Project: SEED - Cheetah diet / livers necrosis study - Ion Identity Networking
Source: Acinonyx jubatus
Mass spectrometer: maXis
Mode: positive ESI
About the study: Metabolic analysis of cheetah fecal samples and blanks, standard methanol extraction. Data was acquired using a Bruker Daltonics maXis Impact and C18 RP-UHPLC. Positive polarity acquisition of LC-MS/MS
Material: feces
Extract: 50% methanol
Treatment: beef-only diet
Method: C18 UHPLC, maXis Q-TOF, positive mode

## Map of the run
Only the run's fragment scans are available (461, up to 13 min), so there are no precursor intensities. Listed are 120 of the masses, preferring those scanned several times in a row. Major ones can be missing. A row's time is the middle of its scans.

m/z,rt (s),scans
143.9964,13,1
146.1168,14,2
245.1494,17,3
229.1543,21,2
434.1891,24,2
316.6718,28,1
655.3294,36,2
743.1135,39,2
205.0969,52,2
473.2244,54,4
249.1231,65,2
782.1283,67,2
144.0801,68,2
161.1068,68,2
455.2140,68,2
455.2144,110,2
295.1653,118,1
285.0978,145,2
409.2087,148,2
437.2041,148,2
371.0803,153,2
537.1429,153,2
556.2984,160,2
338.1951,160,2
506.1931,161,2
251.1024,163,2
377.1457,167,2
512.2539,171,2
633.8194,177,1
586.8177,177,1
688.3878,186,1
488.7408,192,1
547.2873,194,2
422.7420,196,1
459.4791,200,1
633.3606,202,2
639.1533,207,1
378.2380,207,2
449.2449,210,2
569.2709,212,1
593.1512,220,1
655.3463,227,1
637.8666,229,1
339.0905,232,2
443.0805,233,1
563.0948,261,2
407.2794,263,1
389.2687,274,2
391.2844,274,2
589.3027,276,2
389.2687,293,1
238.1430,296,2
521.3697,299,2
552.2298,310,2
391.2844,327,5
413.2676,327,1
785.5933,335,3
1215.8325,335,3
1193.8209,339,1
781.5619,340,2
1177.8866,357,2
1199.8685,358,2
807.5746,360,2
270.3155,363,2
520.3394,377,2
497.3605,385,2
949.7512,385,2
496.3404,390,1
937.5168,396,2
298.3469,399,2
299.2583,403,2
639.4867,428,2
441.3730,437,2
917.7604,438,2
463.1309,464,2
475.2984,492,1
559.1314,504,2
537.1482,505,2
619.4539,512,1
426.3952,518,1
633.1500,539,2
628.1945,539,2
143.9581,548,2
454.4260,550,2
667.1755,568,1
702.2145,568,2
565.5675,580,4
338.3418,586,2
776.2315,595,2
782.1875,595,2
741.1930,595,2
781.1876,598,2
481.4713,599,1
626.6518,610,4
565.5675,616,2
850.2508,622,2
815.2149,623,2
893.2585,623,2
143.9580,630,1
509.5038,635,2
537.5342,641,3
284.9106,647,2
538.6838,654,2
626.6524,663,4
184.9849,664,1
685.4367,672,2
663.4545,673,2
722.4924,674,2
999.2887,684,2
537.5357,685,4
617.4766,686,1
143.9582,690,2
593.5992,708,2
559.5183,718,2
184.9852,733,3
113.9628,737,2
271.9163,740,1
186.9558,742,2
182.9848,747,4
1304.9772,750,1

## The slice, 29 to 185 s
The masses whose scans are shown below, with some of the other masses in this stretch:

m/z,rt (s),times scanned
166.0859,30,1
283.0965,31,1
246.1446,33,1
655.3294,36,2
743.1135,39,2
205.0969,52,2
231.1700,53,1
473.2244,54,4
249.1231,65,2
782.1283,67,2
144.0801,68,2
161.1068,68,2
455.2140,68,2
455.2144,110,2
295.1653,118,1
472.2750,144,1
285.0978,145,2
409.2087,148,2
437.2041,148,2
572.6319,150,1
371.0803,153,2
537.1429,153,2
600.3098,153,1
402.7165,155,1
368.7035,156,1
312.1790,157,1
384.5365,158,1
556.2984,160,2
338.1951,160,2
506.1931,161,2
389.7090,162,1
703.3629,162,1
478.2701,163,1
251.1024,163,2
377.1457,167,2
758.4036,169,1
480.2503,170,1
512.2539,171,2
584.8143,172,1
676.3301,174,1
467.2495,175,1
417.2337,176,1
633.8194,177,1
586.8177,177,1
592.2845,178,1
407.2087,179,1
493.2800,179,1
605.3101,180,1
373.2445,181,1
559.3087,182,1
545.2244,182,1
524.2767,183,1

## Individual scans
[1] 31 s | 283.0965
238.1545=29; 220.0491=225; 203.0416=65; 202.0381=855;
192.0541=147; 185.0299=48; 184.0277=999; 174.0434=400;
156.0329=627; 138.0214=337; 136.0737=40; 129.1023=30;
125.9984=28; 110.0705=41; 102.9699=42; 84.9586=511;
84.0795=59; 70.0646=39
Likely calcium adduct ion: CaC11H19N2O4+.

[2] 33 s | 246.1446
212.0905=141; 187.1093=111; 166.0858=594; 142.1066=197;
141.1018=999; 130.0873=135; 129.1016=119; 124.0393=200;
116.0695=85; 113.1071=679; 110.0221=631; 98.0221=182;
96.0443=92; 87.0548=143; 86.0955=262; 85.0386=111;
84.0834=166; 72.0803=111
Tentatively Asn-Leu, CC(C)CC(NC(=O)C(N)CC(N)=O)C(=O)O or a related isomer (C10H19N3O4, [M+H]+). Class: Carboxylic acids and derivatives.
Peaks: m/z 72.0803 C4H10N+; m/z 85.0386 C3H5N2O+; m/z 86.0955 C5H12N+; m/z 87.0548 C3H7N2O+; m/z 96.0443 C5H6NO+; m/z 113.1071 C6H13N2+; m/z 116.0695 C5H10NO2+; m/z 124.0393 C6H6NO2+; m/z 129.1016 C6H13N2O+; m/z 141.1018 C7H13N2O+; m/z 166.0858 C9H12NO2+

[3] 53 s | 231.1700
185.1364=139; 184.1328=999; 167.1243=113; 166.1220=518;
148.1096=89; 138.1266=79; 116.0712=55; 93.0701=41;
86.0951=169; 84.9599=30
Likely formula C11H22N2O3 ([M+H]+, ion C11H23N2O3+). Class: Carboxylic acids and derivatives. This scan alone may not settle the call.
Peaks: m/z 86.0951 C5H12N+; m/z 93.0701 C7H9+; m/z 138.1266 C9H16N+ (loss of C2H7NO3); m/z 166.1220 C10H16NO+; m/z 184.1328 C10H18NO2+ (loss of CH5NO)

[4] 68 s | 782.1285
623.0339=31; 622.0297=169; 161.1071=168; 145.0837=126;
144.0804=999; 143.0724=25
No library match. Formula: undetermined. Small ions: 161.1071 C10H13N2+, 144.0804 C10H10N+.

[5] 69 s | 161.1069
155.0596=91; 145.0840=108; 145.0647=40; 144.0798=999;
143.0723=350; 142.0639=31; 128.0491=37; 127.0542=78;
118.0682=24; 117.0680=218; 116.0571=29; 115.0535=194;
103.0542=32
[M+H]+ of C10H12N2, probably Tryptamine, NCCc1c[nH]c2ccccc12. Class: Indoles and derivatives.
Peaks: m/z 115.0535 C9H7+ (loss of CH6N2); m/z 143.0723 C10H9N+•; m/z 144.0798 C10H10N+ (loss of NH3)
Chance of each structure for C10H12N2 [M+H]+: Tryptamine, NCCc1c[nH]c2ccccc12 (83%); not listed (17%)

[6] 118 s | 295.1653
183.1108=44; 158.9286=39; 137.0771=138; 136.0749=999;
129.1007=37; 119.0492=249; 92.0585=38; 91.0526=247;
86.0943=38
Composition C15H23N2O4+; not identified further. This scan alone may not settle the call.
Peaks: m/z 119.0492 C8H7O+; m/z 136.0749 C8H10NO+
Chance of each structure for C15H22N2O4 [M+H]+: NCCCCC(NC(Cc1ccccc1)C(=O)O)C(=O)O (10%); 2-(6-aminohexanoylamino)-3-(4-hydroxyphenyl)propanoic acid, NCCCCCC(=O)NC(Cc1ccc(O)cc1)C(=O)O (5%); not listed (85%)

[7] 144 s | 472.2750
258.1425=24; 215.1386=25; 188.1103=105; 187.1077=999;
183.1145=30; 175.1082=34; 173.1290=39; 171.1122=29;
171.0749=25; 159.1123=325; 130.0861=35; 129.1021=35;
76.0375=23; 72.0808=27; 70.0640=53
Tentative composition C21H38N5O7+.
Peaks: m/z 70.0640 C4H8N+; m/z 159.1123 C7H15N2O2+; m/z 187.1077 C8H15N2O3+

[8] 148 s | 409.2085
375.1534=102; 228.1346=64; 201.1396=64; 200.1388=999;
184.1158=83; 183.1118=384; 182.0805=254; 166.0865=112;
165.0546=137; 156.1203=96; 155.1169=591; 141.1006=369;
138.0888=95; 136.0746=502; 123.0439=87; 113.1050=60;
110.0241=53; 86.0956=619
Tentatively Asn-Leu-Tyr, CC(C)CC(NC(=O)C(N)CC(N)=O)C(=O)NC(Cc1ccc(O)cc1)C(=O)O or a related isomer (C19H28N4O6, [M+H]+). Class: Polypeptides.
Peaks: m/z 86.0956 C5H12N+; m/z 110.0241 C5H4NO2+; m/z 123.0439 C7H7O2+; m/z 136.0746 C8H10NO+; m/z 141.1006 C7H13N2O+; m/z 155.1169 C8H15N2O+; m/z 165.0546 C9H9O3+; m/z 182.0805 C9H12NO3+; m/z 183.1118 C9H15N2O2+; m/z 200.1388 C9H18N3O2+
Chance of each structure for C19H28N4O6 [M+H]+: Asn-Leu-Tyr, CC(C)CC(NC(=O)C(N)CC(N)=O)C(=O)NC(Cc1ccc(O)cc1)C(=O)O (42%); Asn-Ile-Tyr, CCC(C)C(NC(=O)C(N)CC(N)=O)C(=O)NC(Cc1ccc(O)cc1)C(=O)O (10%); not listed (48%)

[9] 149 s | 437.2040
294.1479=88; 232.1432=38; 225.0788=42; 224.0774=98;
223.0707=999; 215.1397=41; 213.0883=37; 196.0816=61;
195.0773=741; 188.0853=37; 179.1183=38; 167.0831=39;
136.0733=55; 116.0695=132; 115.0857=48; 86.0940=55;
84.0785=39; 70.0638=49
Tentative composition C20H29N4O7+.
Peaks: m/z 115.0857 C5H11N2O+; m/z 116.0695 C5H10NO2+; m/z 195.0773 C12H9N3+•; m/z 223.0707 C10H11N2O4+; m/z 294.1479 C19H20NO2+

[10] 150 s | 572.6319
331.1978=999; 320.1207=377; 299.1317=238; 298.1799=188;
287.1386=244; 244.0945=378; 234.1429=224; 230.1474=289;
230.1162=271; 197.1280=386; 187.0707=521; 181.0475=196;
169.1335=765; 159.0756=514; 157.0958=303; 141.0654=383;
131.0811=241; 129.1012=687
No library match. Formula: undetermined. Small ions: 169.1335 C9H17N2O+, 159.0756 C6H11N2O3+, 141.0654 C6H9N2O2+, 131.0811 C5H11N2O2+.

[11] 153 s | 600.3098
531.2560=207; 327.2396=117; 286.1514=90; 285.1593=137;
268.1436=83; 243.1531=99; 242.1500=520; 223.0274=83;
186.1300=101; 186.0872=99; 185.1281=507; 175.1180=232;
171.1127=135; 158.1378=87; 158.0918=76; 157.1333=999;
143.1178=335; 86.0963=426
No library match. Formula: undetermined. Small ions: 158.0918 C6H12N3O2+, 157.1333 C8H17N2O+, 143.1178 C7H15N2O+, 86.0963 C5H12N+.

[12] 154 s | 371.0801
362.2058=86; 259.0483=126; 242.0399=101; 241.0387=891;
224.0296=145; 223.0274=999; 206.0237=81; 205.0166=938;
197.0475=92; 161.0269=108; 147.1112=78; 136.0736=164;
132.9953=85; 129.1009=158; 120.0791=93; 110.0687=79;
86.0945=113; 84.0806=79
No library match. Formula: undetermined. Small ions: 84.0806 C5H10N+.

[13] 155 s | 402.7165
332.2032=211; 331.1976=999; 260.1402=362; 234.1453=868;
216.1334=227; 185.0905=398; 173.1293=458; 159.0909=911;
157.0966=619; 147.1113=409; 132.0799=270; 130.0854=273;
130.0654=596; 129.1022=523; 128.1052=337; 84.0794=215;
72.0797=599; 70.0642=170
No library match. Formula: undetermined. Small ions: 159.0909 C10H11N2+, 157.0966 C7H13N2O2+, 132.0799 C9H10N+, 129.1022 C6H13N2O+, 72.0797 C4H10N+, 70.0642 C4H8N+. Commonly read as 159.0909 (tryptophan immonium), 70.0642 (proline immonium), though other structures fit.

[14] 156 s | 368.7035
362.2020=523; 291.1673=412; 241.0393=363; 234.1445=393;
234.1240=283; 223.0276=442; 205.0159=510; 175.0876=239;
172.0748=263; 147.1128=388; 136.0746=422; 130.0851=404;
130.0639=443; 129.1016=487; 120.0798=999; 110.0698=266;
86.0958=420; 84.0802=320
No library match. Formula: undetermined. Small ions: 130.0639 C9H8N+, 129.1016 C6H13N2O+, 120.0798 C8H10N+, 86.0958 C5H12N+, 84.0802 C5H10N+. Commonly read as 130.0639 (indole methylene), 120.0798 (phenylalanine immonium), 86.0958 (leucine or isoleucine immonium), though other structures fit.

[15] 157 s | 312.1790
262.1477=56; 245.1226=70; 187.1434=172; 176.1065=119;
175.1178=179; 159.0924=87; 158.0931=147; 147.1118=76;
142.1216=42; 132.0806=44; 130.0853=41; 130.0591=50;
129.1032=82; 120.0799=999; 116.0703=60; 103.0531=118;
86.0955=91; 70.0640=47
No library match. Formula: undetermined. Small ions: 147.1118 C6H15N2O2+, 120.0799 C8H10N+, 116.0703 C5H10NO2+, 103.0531 C8H7+, 86.0955 C5H12N+. Commonly read as 120.0799 (phenylalanine immonium), though other structures fit.

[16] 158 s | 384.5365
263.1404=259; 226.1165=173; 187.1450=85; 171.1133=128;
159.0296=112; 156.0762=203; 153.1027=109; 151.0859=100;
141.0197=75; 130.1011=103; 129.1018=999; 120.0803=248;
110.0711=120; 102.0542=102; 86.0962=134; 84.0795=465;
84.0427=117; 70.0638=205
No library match. Formula: undetermined. Small ions: 151.0859 C8H11N2O+, 129.1018 C6H13N2O+, 120.0803 C8H10N+, 102.0542 C4H8NO2+, 86.0962 C5H12N+. Commonly read as 120.0803 (phenylalanine immonium), though other structures fit.

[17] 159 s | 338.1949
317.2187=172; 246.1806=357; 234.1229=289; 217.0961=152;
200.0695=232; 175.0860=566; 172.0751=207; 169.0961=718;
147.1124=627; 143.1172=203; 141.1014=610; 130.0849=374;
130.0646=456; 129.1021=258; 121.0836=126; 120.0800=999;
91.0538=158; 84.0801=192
Tentative composition C16H29NNaO5+. This ion alone may not settle the call.

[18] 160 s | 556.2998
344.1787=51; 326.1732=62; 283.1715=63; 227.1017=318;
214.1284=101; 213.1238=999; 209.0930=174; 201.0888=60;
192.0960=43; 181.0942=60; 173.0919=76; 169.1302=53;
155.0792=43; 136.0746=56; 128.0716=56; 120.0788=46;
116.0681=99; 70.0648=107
Likely formula C25H41N5O9 ([M+H]+, ion C25H42N5O9+).

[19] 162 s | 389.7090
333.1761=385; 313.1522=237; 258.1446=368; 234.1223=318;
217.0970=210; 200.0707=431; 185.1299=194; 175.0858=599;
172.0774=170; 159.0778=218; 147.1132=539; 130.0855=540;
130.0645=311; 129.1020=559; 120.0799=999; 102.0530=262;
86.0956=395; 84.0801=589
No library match. Formula: undetermined. Small ions: 130.0855 C6H12NO2+, 130.0645 C9H8N+, 129.1020 C6H13N2O+, 120.0799 C8H10N+, 86.0956 C5H12N+, 84.0801 C5H10N+. Commonly read as 130.0645 (indole methylene), 120.0799 (phenylalanine immonium), 86.0956 (leucine or isoleucine immonium), though other structures fit.

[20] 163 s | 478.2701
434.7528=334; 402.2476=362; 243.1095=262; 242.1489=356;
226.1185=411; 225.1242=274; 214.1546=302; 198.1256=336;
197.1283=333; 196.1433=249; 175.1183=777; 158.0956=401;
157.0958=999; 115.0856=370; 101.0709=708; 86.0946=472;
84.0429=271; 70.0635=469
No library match. Formula: undetermined. Small ions: 158.0956 C11H12N+, 115.0856 C5H11N2O+, 101.0709 C4H9N2O+.

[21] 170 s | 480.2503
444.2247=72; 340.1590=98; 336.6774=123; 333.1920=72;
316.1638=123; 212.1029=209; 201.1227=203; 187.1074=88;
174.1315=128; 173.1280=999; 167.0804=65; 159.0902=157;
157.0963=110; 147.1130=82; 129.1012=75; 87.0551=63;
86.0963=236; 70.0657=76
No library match. Formula: undetermined. Small ions: 159.0902 C10H11N2+, 157.0963 C7H13N2O2+, 87.0551 C3H7N2O+, 86.0963 C5H12N+. Commonly read as 159.0902 (tryptophan immonium), 86.0963 (leucine or isoleucine immonium), though other structures fit.

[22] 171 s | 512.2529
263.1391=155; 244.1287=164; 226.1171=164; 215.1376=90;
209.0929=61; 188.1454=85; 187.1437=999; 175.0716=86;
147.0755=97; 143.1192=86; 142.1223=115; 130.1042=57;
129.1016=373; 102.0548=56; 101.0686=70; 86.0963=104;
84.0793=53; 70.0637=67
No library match. Formula: undetermined. Small ions: 147.0755 C5H11N2O3+, 142.1223 C8H16NO+, 129.1016 C6H13N2O+, 102.0548 C4H8NO2+, 86.0963 C5H12N+.

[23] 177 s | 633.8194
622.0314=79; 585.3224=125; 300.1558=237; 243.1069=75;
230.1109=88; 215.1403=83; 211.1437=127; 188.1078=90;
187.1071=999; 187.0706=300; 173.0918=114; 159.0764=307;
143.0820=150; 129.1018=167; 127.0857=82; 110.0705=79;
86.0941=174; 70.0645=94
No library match. Formula: undetermined. Small ions: 129.1018 C6H13N2O+, 110.0705 C5H8N3+, 70.0645 C4H8N+.

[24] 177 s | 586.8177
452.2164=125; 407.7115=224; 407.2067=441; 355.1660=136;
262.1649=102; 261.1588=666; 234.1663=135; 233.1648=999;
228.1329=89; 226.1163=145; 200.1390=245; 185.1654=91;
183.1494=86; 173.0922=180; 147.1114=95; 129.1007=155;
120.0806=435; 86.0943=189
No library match. Formula: undetermined. Small ions: 147.1114 C6H15N2O2+, 120.0806 C8H10N+. Commonly read as 120.0806 (phenylalanine immonium), though other structures fit.

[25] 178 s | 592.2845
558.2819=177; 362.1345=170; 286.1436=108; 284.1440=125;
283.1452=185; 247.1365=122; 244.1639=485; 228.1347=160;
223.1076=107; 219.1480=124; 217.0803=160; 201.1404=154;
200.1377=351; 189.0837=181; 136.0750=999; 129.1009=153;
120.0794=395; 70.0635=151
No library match. Formula: undetermined. Small ions: 136.0750 C8H10NO+. Commonly read as 136.0750 (tyrosine immonium), though other structures fit.

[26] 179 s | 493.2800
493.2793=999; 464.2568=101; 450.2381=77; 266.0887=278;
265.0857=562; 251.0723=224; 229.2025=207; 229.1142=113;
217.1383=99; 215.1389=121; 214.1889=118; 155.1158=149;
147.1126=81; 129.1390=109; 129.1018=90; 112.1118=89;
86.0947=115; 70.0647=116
Likely formula C28H36N4O4 ([M+H]+, ion C28H37N4O4+). This scan alone may not settle the call.
Peaks: m/z 70.0647 C4H8N+; m/z 112.1118 C7H14N+; m/z 129.1018 C6H13N2O+; m/z 129.1390 C7H17N2+; m/z 147.1126 C6H15N2O2+; m/z 215.1389 C10H19N2O3+; m/z 265.0857 C17H13O3+; m/z 450.2381 C26H32N3O4+ (loss of C2H5N); m/z 493.2793 precursor
Chance of each structure for C28H36N4O4 [M+H]+: O=C1C2c3cc(ccc3OC2c2ccc(O)cc2)C2CC(O)=NCCCN1CCCCNCCCN2 (22%); O=C1CC2NCCCNCCCCN(CCCN1)C(=O)C=Cc1ccc(O)c(c1)Oc1ccc2cc1 (12%); O=C1CC2NCCCNCCCCN(CCCN1)C(=O)C1c3c(cccc32)OC1c1ccc(O)cc1 (12%); not listed (54%)

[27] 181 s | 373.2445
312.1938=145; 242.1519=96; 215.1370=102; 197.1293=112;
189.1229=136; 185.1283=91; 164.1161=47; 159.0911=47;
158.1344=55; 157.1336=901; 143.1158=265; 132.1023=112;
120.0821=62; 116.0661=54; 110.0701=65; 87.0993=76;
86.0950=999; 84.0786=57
Composition C17H33N4O5+; not identified further. This scan alone may not settle the call.

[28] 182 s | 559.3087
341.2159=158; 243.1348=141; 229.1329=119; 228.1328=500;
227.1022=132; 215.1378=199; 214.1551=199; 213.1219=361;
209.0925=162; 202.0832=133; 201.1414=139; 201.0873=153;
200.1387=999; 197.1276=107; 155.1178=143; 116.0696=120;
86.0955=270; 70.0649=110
Likely formula C24H42N6O9 ([M+H]+, ion C24H43N6O9+).
Peaks: m/z 70.0649 C4H8N+; m/z 86.0955 C5H12N+; m/z 116.0696 C5H10NO2+; m/z 155.1178 C8H15N2O+; m/z 197.1276 C10H17N2O2+; m/z 200.1387 C9H18N3O2+; m/z 201.0873 C9H9N6+; m/z 213.1219 C10H17N2O3+; m/z 215.1378 C10H19N2O3+; m/z 228.1328 C10H18N3O3+; m/z 229.1329 C14H17N2O+; m/z 243.1348 C12H15N6+

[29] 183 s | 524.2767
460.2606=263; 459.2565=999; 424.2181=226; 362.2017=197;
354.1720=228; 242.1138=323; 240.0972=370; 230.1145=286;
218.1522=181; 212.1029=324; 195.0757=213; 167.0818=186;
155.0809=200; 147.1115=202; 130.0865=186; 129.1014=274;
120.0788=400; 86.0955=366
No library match. Formula: undetermined. Small ions: 155.0809 C7H11N2O2+, 147.1115 C6H15N2O2+, 86.0955 C5H12N+. Commonly read as 86.0955 (leucine or isoleucine immonium), though other structures fit.

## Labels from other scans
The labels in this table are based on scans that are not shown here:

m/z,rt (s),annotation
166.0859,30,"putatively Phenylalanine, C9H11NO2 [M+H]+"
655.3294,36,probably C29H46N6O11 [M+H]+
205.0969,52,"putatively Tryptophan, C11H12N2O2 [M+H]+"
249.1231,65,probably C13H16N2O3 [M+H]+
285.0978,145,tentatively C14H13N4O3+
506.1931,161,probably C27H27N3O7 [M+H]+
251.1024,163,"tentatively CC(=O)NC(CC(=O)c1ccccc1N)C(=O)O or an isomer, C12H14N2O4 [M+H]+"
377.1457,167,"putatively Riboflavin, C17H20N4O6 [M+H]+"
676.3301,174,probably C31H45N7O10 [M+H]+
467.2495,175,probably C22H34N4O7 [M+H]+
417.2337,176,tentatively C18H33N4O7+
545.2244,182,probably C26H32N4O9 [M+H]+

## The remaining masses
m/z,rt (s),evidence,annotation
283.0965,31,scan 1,probably a calcium adduct ion
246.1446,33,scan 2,"tentatively Asn-Leu or an isomer, C10H19N3O4 [M+H]+"
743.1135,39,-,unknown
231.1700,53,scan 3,probably C11H22N2O3 [M+H]+
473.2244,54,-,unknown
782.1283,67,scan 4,unknown
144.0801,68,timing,probably [M+H-NH3]+ of the molecule that gives 161.1068 (likely Tryptamine)
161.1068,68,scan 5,"likely Tryptamine, C10H12N2 [M+H]+"
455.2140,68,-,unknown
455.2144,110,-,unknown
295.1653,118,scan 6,probably C15H23N2O4+
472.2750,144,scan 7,tentatively C21H38N5O7+
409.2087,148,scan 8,"tentatively Asn-Leu-Tyr or an isomer, C19H28N4O6 [M+H]+"
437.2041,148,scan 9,tentatively C20H29N4O7+
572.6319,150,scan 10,unknown
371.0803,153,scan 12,unknown
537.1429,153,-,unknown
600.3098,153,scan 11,unknown
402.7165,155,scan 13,unknown
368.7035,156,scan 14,unknown
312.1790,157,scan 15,unknown
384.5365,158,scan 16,unknown
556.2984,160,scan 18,probably C25H41N5O9 [M+H]+
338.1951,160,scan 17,tentatively C16H29NNaO5+
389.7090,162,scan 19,unknown
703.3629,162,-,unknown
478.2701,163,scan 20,unknown
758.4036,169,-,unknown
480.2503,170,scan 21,unknown
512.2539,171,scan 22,unknown
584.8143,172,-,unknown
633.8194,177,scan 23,unknown
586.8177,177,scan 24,unknown
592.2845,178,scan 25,unknown
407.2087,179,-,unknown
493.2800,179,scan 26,probably C28H36N4O4 [M+H]+
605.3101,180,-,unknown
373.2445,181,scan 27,probably C17H33N4O5+
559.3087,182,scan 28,probably C24H42N6O9 [M+H]+
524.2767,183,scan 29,unknown

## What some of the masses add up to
- At 68 s, 2 masses probably come from one molecule, likely Tryptamine (C10H12N2): 161.1068 [M+H]+ and 144.0801 [M+H-NH3]+.